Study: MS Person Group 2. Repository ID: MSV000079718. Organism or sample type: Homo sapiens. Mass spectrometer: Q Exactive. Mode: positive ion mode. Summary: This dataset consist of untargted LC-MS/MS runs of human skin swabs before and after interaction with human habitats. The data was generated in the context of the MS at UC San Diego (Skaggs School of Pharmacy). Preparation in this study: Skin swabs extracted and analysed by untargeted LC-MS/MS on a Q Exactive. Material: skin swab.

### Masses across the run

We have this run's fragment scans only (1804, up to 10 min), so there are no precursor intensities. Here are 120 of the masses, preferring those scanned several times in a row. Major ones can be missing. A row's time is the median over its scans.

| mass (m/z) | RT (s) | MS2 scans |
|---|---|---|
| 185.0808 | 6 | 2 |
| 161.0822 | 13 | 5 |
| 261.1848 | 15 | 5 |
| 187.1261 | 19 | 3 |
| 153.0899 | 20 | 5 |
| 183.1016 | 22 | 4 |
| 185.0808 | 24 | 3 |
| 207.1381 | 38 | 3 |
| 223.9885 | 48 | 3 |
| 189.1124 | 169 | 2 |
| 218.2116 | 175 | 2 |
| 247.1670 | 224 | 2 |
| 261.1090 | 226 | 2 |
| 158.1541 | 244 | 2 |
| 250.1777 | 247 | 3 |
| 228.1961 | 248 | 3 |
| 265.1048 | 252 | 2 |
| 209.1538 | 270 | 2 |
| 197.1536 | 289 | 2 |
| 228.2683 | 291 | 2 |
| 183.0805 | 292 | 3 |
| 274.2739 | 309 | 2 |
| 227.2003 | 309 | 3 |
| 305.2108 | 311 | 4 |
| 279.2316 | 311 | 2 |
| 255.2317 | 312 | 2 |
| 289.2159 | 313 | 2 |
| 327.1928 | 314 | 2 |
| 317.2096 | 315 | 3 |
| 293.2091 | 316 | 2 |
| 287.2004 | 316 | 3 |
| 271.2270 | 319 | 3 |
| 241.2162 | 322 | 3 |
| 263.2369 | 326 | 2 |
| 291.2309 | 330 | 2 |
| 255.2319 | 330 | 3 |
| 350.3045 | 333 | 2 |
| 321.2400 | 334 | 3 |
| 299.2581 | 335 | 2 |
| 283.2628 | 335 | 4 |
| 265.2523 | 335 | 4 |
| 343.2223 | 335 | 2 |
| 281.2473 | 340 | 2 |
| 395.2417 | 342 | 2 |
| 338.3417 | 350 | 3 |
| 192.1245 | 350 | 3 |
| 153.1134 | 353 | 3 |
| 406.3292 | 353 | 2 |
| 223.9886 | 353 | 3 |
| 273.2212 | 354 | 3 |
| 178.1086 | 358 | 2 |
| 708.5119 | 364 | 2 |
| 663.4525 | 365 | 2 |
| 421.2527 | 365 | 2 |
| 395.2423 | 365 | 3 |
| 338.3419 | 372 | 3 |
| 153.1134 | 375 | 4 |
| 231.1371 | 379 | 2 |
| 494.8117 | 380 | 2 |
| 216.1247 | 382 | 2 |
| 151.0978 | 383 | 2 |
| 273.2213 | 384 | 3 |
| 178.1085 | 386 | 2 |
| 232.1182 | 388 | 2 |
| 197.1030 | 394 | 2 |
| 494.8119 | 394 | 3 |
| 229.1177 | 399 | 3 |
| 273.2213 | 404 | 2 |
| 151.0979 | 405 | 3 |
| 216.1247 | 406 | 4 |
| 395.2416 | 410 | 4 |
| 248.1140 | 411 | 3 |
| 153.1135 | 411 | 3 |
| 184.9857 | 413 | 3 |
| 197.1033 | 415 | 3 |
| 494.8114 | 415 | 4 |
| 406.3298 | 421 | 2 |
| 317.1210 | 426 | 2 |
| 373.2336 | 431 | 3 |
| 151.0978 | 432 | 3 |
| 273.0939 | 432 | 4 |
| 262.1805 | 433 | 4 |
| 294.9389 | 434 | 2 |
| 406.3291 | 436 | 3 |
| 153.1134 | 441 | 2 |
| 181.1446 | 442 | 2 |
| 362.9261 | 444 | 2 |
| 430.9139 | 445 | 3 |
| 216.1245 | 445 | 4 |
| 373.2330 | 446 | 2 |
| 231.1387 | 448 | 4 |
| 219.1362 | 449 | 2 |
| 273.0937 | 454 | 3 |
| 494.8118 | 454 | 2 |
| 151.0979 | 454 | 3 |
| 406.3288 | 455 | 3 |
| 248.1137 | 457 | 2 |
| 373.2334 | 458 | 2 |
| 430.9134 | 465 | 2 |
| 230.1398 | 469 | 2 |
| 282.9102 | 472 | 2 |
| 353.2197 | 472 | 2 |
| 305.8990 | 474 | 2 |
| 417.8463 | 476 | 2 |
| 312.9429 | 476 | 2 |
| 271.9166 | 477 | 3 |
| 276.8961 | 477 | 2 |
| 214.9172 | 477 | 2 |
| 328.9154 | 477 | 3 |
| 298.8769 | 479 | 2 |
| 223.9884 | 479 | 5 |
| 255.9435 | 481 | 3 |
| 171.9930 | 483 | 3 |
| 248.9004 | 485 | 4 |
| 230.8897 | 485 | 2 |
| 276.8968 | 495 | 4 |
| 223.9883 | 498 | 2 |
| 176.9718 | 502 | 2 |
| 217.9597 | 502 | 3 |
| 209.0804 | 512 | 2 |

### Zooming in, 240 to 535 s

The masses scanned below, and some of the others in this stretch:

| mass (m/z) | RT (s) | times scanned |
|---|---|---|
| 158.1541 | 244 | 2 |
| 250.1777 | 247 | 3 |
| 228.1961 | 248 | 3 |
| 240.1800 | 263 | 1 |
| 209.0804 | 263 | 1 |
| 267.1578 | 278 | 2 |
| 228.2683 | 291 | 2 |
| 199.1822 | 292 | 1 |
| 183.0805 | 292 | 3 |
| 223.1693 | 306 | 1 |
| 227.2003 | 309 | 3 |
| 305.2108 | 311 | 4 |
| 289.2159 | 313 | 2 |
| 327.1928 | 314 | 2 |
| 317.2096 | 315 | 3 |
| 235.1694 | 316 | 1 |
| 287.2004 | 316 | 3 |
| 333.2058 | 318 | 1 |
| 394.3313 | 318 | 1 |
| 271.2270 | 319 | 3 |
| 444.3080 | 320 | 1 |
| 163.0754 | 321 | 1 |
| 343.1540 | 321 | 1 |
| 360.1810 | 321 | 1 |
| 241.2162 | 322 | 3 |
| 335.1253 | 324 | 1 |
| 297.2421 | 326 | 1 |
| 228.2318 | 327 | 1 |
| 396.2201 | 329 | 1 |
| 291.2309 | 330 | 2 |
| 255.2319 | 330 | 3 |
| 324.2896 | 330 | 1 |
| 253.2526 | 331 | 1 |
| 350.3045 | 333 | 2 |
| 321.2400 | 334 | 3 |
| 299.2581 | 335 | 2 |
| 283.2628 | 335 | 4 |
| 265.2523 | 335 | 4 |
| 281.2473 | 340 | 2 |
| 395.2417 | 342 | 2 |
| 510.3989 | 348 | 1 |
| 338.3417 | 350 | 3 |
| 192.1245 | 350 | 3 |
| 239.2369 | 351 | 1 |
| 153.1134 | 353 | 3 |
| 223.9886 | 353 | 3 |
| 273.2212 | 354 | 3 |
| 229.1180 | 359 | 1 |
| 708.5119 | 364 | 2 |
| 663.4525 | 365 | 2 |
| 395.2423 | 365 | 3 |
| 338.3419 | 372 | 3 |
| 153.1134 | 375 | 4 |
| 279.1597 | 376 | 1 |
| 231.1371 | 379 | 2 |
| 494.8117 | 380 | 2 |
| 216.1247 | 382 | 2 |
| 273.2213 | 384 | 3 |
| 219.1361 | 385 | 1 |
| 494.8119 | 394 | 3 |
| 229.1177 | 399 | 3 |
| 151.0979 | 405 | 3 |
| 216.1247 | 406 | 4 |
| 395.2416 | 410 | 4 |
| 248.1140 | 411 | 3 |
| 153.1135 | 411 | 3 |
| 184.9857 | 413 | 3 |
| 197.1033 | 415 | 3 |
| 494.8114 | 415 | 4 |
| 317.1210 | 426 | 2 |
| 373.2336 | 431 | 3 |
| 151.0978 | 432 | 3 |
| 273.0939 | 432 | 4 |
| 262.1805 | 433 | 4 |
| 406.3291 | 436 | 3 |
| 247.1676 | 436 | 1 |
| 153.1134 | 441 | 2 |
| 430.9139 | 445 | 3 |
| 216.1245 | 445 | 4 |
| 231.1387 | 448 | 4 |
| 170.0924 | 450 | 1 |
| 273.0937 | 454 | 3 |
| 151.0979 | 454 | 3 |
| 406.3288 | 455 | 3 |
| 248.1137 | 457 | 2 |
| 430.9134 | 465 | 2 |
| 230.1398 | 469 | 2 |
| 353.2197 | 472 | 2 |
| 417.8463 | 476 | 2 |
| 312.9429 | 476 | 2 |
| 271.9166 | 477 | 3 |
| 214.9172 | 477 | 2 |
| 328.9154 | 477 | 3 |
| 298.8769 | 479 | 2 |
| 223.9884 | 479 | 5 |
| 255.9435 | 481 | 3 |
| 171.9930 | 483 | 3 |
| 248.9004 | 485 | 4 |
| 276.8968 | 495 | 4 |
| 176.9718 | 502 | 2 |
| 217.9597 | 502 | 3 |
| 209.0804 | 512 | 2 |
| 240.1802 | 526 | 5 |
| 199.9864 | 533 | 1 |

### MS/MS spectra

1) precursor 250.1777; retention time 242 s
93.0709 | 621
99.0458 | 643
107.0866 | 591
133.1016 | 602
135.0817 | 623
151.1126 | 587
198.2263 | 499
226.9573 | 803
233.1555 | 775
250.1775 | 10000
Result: Composition C13H25NNaO2+; not identified further. Likely class: Fatty Acyls. This ion alone may not settle the call.
Assigned peaks:
250.1775: C13H25NNaO2+ precursor
151.1126: C10H15O+
135.0817: C9H11O+
133.1016: C10H13+
107.0866: C8H11+
93.0709: C7H9+

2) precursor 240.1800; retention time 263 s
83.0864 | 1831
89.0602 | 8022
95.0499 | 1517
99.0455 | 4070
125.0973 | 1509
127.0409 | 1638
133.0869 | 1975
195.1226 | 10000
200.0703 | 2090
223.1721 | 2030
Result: Ion formula probably C10H26NO5+. The call may need more than this one scan.
Assigned peaks:
195.1226: C8H19O5+
125.0973: C8H13O+
95.0499: C6H7O+
89.0602: C4H9O2+
83.0864: C6H11+
Ranked candidates for C10H22O5 [M+NH4]+:
3,6,9,12-Tetraoxatetradecan-1-ol, CCOCCOCCOCCOCCO (27%)
other (73%)

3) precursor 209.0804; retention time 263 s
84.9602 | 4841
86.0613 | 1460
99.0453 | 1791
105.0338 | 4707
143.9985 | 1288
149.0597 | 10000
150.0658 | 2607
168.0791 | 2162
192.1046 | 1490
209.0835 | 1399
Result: Likely formula C11H12O4 ([M+H]+, ion C11H13O4+).
Assigned peaks:
209.0835: C11H13O4+ precursor
168.0791: C9H12O3+•
149.0597: C9H9O2+
105.0338: C7H5O+
99.0453: C5H7O2+
Ranked candidates for C11H12O4 [M+H]+:
methyl 2-methoxy-3-oxo-3-phenylpropanoate, COC(=O)C(OC)C(=O)c1ccccc1 (7%)
3,3-dimethoxy-1-phenylpropane-1,2-dione, COC(OC)C(=O)C(=O)c1ccccc1 (4%)
other (89%)

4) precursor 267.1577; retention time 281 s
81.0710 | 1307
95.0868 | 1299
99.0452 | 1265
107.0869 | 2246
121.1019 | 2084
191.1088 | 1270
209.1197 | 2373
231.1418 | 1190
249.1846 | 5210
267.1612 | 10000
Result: Ion formula probably C15H23O4+. The call may need more than this one scan.

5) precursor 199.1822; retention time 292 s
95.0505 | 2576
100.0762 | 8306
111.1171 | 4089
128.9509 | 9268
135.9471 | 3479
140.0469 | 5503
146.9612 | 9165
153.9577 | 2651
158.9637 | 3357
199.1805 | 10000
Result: Small ions: 111.1171 C8H15+, 100.0762 C5H10NO+. No formula scored well. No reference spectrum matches.

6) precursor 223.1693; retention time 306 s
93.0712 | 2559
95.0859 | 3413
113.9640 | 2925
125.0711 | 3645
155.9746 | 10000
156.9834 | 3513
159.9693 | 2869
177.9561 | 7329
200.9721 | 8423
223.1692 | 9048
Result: Ion formula probably C14H23O2+. Much of the strong signal is not assigned to this ion.

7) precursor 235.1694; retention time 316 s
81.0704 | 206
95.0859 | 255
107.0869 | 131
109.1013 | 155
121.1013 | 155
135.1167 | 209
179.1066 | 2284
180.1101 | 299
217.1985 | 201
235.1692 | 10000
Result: Composition C15H23O2+; not identified further. This scan alone may not settle the call.
Assigned peaks:
235.1692: C15H23O2+ precursor
179.1066: C11H15O2+
135.1167: C10H15+
121.1013: C9H13+
109.1013: C8H13+
95.0859: C7H11+
81.0704: C6H9+

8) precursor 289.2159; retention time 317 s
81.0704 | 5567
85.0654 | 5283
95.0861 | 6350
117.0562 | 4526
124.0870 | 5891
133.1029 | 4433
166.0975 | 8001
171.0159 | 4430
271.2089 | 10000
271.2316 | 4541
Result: Small ions: 95.0861 C7H11+, 85.0654 C5H9O+, 81.0704 C6H9+. No formula scored well. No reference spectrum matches.

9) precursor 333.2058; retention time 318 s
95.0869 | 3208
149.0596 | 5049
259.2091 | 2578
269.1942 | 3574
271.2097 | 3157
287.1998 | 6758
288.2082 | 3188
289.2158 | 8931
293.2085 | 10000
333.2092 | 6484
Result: Neutral losses: CO2 to 289.2158. No formula scored well. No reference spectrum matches.

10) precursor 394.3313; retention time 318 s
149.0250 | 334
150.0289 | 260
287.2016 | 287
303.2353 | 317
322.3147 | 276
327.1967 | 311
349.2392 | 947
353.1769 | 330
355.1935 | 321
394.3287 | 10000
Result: Ion formula probably C22H45NNaO3+. This ion alone may not settle the call.

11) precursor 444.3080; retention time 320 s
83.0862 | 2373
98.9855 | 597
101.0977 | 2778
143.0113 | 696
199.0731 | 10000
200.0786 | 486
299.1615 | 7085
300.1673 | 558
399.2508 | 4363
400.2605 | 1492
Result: Likely formula C20H43O7P ([M+NH4]+, ion C20H47NO7P+).
Assigned peaks:
399.2508: C18H40O7P+
299.1615: C12H28O6P+
199.0731: C6H16O5P+
143.0113: C2H8O5P+
83.0862: C6H11+
Ranked candidates for C20H43O7P [M+NH4]+:
CCCCCCOCCOP(=O)(OCCOCCCC)OCCOCCCC (in silico) (10%)
other (90%)

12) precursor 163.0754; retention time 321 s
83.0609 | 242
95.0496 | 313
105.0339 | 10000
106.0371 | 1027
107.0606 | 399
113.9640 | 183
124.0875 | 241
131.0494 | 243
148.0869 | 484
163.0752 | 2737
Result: Composition C10H11O2+; not identified further. Possibly formed in the source.
Assigned peaks:
163.0752: C10H11O2+ precursor
105.0339: C7H5O+

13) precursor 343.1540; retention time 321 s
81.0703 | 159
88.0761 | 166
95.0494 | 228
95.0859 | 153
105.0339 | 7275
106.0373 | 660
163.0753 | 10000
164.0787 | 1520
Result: [M+H]+ of C20H22O5; best candidate, uncertain: Di(propylene glycol) dibenzoate, CC(COCC(C)OC(=O)c1ccccc1)OC(=O)c1ccccc1. Likely class: Benzene and substituted derivatives.
Assigned peaks:
163.0753: C10H11O2+
105.0339: C7H5O+
Ranked candidates for C20H22O5 [M+H]+:
Di(propylene glycol) dibenzoate, CC(COCC(C)OC(=O)c1ccccc1)OC(=O)c1ccccc1 (61%)
2-(2-benzoyloxypropoxy)propyl benzoate, CC(COC(=O)c1ccccc1)OCC(C)OC(=O)c1ccccc1 (11%)
3-(3-benzoyloxypropoxy)propyl benzoate, O=C(OCCCOCCCOC(=O)c1ccccc1)c1ccccc1 (10%)
2-(1-benzoyloxypropan-2-yloxy)propyl benzoate, CC(COC(=O)c1ccccc1)OC(C)COC(=O)c1ccccc1 (9%)
other (9%)

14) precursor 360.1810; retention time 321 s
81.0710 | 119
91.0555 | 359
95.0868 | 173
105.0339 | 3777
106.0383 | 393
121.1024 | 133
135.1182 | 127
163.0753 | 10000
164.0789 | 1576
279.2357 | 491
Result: Appears at about the same time as scan 13, and together they fit one molecule, C20H22O5, as [M+H]+ there and [M+NH4]+ here. So this ion is probably C20H26NO5+.
Assigned peaks:
163.0753: C10H11O2+
105.0339: C7H5O+

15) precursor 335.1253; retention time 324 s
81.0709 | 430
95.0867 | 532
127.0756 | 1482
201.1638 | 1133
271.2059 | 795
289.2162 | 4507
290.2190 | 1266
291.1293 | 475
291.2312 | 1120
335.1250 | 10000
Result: Small ions: 127.0756 C7H11O2+. No formula scored well. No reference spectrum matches.

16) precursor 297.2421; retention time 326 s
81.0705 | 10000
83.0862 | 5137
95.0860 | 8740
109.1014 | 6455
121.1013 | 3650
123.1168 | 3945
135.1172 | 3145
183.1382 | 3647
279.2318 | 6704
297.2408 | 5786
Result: Level 3: C18H32O3 | [M+H]+ | FA 18:2;O or isomer. Class: fatty acid.
Assigned peaks:
297.2408: C18H33O3+ precursor
279.2318: C18H31O2+
135.1172: C10H15+
123.1168: C9H15+
121.1013: C9H13+
109.1014: C8H13+
95.0860: C7H11+
83.0862: C6H11+
81.0705: C6H9+

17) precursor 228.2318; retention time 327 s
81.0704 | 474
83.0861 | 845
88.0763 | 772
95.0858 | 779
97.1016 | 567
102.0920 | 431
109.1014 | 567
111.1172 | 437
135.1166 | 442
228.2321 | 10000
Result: Composition C14H30NO+; not identified further.
Assigned peaks:
228.2321: C14H30NO+ precursor
111.1172: C8H15+
109.1014: C8H13+
102.0920: C5H12NO+
97.1016: C7H13+
95.0858: C7H11+
88.0763: C4H10NO+
83.0861: C6H11+
81.0704: C6H9+
Ranked candidates for C14H29NO [M+H]+:
Tetradecanamide, CCCCCCCCCCCCCC(N)=O (10%)
other (90%)

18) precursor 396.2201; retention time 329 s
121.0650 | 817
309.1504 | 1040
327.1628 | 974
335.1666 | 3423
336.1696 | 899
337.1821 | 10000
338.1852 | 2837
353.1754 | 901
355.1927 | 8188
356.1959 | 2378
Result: Small ions: 121.0650 C8H9O+. No formula scored well. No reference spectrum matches.

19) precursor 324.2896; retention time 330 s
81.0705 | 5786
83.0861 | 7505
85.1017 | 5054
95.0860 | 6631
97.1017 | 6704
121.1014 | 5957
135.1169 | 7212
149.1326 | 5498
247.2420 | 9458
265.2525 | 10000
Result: Ion formula probably C20H38NO2+.
Assigned peaks:
265.2525: C18H33O+
247.2420: C18H31+
149.1326: C11H17+
135.1169: C10H15+
121.1014: C9H13+
97.1017: C7H13+
95.0860: C7H11+
85.1017: C6H13+
83.0861: C6H11+
81.0705: C6H9+

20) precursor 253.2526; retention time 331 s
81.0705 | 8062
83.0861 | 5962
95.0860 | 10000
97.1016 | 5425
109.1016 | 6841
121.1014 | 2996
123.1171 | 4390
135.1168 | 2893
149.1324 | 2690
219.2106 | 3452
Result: Composition C17H33O+; not identified further.
Assigned peaks:
219.2106: C16H27+
135.1168: C10H15+
123.1171: C9H15+
121.1014: C9H13+
109.1016: C8H13+
97.1016: C7H13+
95.0860: C7H11+
83.0861: C6H11+
81.0705: C6H9+

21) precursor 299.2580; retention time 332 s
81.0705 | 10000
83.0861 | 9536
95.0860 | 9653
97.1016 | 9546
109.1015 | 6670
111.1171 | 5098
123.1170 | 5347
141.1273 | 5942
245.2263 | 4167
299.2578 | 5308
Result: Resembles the [M+H]+ spectrum of FA 18:2 (m/z 281.2475); the precursor differs by +H2O. Ion formula C18H35O3+. Probably water added: a hydrated form, or a less dehydrated ion of the same compound; the site is not known. Treat the relationship as a lead only.
Assigned peaks:
299.2578: C18H35O3+ precursor
245.2263: C18H29+
141.1273: C9H17O+
123.1170: C9H15+
111.1171: C8H15+
109.1015: C8H13+
97.1016: C7H13+
95.0860: C7H11+
83.0861: C6H11+
81.0705: C6H9+

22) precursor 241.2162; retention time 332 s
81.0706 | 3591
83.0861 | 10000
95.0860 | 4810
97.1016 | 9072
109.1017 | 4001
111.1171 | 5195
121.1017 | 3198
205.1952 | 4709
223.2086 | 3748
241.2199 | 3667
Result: Likely formula C15H28O2 ([M+H]+, ion C15H29O2+).
Assigned peaks:
205.1952: C15H25+
121.1017: C9H13+
111.1171: C8H15+
109.1017: C8H13+
97.1016: C7H13+
95.0860: C7H11+
83.0861: C6H11+
81.0706: C6H9+

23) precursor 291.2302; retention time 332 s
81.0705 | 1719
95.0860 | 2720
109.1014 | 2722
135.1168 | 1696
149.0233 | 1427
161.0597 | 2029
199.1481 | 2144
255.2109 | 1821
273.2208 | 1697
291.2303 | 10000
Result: Ion formula probably C17H32NaO2+.
Assigned peaks:
291.2303: C17H32NaO2+ precursor
273.2208: C17H30NaO+
135.1168: C10H15+
109.1014: C8H13+
95.0860: C7H11+
81.0705: C6H9+

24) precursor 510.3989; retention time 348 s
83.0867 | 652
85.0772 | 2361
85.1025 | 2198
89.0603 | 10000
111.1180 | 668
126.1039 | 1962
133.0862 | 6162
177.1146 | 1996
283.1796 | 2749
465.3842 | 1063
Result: Likely formula C26H52O8 ([M+NH4]+, ion C26H56NO8+). This scan alone may not settle the call.
Assigned peaks:
177.1146: C11H15NO+•
133.0862: C6H13O3+
111.1180: C8H15+
89.0603: C4H9O2+
83.0867: C6H11+
Ranked candidates for C26H52O8 [M+NH4]+:
CCCCCCCCCCCCCCOCCOCCOCCOCCOCCOCC(=O)O (10%)
other (90%)

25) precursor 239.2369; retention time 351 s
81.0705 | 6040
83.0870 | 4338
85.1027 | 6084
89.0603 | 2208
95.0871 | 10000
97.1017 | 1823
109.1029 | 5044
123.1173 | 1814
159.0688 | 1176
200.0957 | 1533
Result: Ion formula probably C16H31O+. This ion alone may not settle the call. Much of the strong signal is not assigned to this ion.

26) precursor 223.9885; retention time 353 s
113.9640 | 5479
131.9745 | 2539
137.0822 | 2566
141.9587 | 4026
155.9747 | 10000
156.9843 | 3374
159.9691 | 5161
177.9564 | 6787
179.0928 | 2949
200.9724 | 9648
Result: Likely inorganic or metal-containing ion.

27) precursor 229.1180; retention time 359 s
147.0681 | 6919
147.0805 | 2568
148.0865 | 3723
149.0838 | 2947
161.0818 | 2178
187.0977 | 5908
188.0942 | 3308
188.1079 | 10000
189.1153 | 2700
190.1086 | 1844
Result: No formula scored well. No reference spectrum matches.

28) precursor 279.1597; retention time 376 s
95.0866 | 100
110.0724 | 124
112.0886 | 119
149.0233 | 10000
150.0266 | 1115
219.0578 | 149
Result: Likely formula C16H22O4 ([M+H]+, ion C16H23O4+). Likely class: Benzene and substituted derivatives.
Assigned peaks:
149.0233: C8H5O3+

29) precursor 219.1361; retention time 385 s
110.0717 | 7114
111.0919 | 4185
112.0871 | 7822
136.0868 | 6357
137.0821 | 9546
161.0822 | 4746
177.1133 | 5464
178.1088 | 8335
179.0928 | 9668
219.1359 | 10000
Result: Composition C10H15N6+; not identified further.
Assigned peaks:
219.1359: C10H15N6+ precursor
178.1088: C8H12N5+
161.0822: C8H9N4+
137.0821: C6H9N4+
136.0868: C7H10N3+
112.0871: C5H10N3+
111.0919: C6H11N2+
110.0717: C5H8N3+

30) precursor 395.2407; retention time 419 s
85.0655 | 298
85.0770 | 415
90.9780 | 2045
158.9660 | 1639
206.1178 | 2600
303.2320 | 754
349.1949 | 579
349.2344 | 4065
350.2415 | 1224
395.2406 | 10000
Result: Ion formula probably C20H36NaO6+. This scan alone may not settle the call.

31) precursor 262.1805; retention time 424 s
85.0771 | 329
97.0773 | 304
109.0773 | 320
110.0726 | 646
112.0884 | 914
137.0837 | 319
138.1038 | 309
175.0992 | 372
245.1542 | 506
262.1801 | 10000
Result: Ion formula probably C16H24NO2+.
Assigned peaks:
262.1801: C16H24NO2+ precursor
245.1542: C16H21O2+
175.0992: C11H13NO+•
137.0837: C8H11NO+•

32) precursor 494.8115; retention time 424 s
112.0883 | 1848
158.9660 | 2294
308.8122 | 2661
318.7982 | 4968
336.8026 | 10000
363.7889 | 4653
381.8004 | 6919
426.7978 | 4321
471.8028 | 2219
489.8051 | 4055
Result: Likely inorganic or metal-containing ion.

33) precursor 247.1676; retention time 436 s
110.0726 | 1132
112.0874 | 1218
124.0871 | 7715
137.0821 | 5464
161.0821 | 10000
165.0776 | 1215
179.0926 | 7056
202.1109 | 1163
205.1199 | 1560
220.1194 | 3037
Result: Ion formula probably C12H19N6+. This ion alone may not settle the call.
Assigned peaks:
205.1199: C9H13N6+
161.0821: C8H9N4+
137.0821: C6H9N4+
124.0871: C6H10N3+
112.0874: C5H10N3+
110.0726: C5H8N3+

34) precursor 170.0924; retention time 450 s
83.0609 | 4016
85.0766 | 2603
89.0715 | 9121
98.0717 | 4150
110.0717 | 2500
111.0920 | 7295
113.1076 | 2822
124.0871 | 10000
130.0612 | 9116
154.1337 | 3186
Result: Likely formula C7H11N3O2 ([M+H]+, ion C7H12N3O2+).
Assigned peaks:
130.0612: C4H8N3O2+
124.0871: C6H10N3+
111.0920: C6H11N2+
110.0717: C5H8N3+
98.0717: C4H8N3+
89.0715: C3H9N2O+
85.0766: C4H9N2+
83.0609: C4H7N2+

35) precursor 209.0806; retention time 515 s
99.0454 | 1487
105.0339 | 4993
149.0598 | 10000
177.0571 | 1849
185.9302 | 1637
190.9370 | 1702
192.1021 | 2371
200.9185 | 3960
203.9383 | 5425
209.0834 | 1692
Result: Likely formula C11H12O4 ([M+H]+, ion C11H13O4+).

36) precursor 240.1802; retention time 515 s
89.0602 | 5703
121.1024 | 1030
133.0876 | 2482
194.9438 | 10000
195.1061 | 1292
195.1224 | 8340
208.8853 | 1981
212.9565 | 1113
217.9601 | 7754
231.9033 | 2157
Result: Ion formula probably C10H26NO5+. Much of the strong signal is not assigned to this ion.

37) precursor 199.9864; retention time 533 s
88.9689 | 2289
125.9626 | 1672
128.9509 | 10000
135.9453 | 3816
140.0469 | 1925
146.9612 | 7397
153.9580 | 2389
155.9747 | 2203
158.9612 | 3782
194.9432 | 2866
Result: Likely inorganic or metal-containing ion.

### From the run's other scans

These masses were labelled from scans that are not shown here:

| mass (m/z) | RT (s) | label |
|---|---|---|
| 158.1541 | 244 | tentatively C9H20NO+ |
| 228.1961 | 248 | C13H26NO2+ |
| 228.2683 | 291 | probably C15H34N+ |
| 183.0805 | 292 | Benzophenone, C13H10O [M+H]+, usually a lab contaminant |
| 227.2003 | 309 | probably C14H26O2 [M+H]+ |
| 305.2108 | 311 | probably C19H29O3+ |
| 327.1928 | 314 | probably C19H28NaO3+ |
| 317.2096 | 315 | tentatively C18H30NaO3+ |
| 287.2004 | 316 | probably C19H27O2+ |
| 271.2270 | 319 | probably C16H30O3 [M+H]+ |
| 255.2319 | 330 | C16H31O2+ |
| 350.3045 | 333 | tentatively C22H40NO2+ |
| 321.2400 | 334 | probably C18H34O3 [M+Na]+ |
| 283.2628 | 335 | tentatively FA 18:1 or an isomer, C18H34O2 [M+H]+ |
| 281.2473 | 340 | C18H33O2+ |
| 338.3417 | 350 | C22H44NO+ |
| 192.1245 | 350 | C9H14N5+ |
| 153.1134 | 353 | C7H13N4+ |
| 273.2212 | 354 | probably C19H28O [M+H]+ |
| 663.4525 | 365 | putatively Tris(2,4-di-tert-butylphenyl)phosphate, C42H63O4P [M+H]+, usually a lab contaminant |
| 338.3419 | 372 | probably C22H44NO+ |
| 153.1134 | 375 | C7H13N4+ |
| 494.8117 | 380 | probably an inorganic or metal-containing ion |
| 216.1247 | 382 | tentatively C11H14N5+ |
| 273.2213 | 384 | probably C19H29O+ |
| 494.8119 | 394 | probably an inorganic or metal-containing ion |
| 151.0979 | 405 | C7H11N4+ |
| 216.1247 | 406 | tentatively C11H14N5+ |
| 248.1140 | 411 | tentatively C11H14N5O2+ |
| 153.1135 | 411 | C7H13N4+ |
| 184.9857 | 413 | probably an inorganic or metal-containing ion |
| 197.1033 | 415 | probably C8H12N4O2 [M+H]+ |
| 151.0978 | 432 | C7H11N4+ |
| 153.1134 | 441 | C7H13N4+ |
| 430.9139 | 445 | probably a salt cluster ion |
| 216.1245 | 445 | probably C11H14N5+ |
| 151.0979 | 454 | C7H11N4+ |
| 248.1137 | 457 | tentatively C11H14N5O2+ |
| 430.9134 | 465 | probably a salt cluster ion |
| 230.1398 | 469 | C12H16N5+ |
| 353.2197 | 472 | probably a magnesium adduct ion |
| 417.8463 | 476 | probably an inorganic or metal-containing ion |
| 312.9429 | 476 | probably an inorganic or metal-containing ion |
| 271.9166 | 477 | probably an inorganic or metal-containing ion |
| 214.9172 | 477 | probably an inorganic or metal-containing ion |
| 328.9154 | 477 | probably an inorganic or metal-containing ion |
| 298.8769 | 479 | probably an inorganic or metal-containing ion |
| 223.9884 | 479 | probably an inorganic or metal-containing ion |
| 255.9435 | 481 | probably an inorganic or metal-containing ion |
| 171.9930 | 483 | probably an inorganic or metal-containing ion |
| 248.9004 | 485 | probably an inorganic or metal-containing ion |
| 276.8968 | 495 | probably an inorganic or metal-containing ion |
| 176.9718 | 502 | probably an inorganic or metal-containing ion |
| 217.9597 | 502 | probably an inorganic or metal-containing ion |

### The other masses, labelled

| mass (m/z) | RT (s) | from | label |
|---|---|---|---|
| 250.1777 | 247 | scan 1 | probably C13H25NNaO2+ |
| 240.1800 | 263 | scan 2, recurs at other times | tentatively C10H26NO5+ (perhaps background, or a peak's tail) |
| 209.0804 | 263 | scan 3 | probably C11H12O4 [M+H]+ |
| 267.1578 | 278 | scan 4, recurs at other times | tentatively C15H23O4+ (perhaps background, or a peak's tail) |
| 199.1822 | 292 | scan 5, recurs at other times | unassigned (perhaps background, or a peak's tail) |
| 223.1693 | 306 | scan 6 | tentatively C14H23O2+ (the spectrum may be mixed) |
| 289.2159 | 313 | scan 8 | unassigned |
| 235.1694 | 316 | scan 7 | probably C15H23O2+ |
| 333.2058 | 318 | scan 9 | unassigned |
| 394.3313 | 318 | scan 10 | tentatively C22H45NNaO3+ |
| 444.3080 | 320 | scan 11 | probably C20H43O7P [M+NH4]+ |
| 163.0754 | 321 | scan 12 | C10H11O2+ |
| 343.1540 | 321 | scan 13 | tentatively Di(propylene glycol) dibenzoate, C20H22O5 [M+H]+, usually a lab contaminant |
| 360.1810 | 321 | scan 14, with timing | probably [M+NH4]+ of the molecule that gives 343.1540 (tentatively Di(propylene glycol) dibenzoate), usually a lab contaminant |
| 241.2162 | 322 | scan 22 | probably C15H28O2 [M+H]+ |
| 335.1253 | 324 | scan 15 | unassigned |
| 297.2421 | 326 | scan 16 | tentatively FA 18:2;O or an isomer, C18H32O3 [M+H]+ |
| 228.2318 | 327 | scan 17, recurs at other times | C14H30NO+ (perhaps background, or a peak's tail) |
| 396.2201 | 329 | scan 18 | unassigned |
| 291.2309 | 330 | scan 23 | tentatively C17H32NaO2+ |
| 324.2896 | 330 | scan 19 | tentatively C20H38NO2+ |
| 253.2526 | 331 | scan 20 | C17H33O+ |
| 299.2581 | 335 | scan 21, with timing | probably [M+H]+ of the molecule that gives 321.2400 (C18H34O3) |
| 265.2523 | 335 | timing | probably [M+H-H2O]+ of the molecule that gives 283.2628 (tentatively FA 18:1 or an isomer) |
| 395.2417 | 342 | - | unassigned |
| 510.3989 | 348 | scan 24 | probably C26H52O8 [M+NH4]+ |
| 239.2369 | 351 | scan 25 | tentatively C16H31O+ (the spectrum may be mixed) |
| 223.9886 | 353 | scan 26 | probably an inorganic or metal-containing ion |
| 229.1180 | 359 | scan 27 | unassigned |
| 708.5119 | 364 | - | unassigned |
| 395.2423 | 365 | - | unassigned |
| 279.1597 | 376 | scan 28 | probably C16H22O4 [M+H]+ |
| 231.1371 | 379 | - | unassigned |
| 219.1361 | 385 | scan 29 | C10H15N6+ |
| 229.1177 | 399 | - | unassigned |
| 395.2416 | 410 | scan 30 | tentatively C20H36NaO6+ |
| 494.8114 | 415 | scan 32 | probably an inorganic or metal-containing ion |
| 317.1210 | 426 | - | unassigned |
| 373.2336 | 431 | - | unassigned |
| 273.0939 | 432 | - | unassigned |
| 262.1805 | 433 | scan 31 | tentatively C16H24NO2+ |
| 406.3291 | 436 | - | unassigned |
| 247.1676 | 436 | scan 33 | tentatively C12H19N6+ |
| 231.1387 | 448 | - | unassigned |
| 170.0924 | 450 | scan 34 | probably C7H11N3O2 [M+H]+ |
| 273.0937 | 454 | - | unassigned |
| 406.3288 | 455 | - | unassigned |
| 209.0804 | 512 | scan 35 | probably C11H12O4 [M+H]+ |
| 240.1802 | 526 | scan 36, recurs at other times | tentatively C10H26NO5+ (the spectrum may be mixed) (perhaps background, or a peak's tail) |
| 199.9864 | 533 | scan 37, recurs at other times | probably an inorganic or metal-containing ion (perhaps background, or a peak's tail) |

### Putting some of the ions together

- At 321 s, 2 masses probably come from one molecule, tentatively Di(propylene glycol) dibenzoate (C20H22O5), usually a lab contaminant: 343.1540 [M+H]+ and 360.1810 [M+NH4]+.
- At 334 s, 2 masses probably come from one molecule, C18H34O3: 321.2400 [M+Na]+ and 299.2581 [M+H]+.
- At 335 s, 2 masses probably come from one molecule, tentatively FA 18:1 or an isomer (C18H34O2): 283.2628 [M+H]+ and 265.2523 [M+H-H2O]+.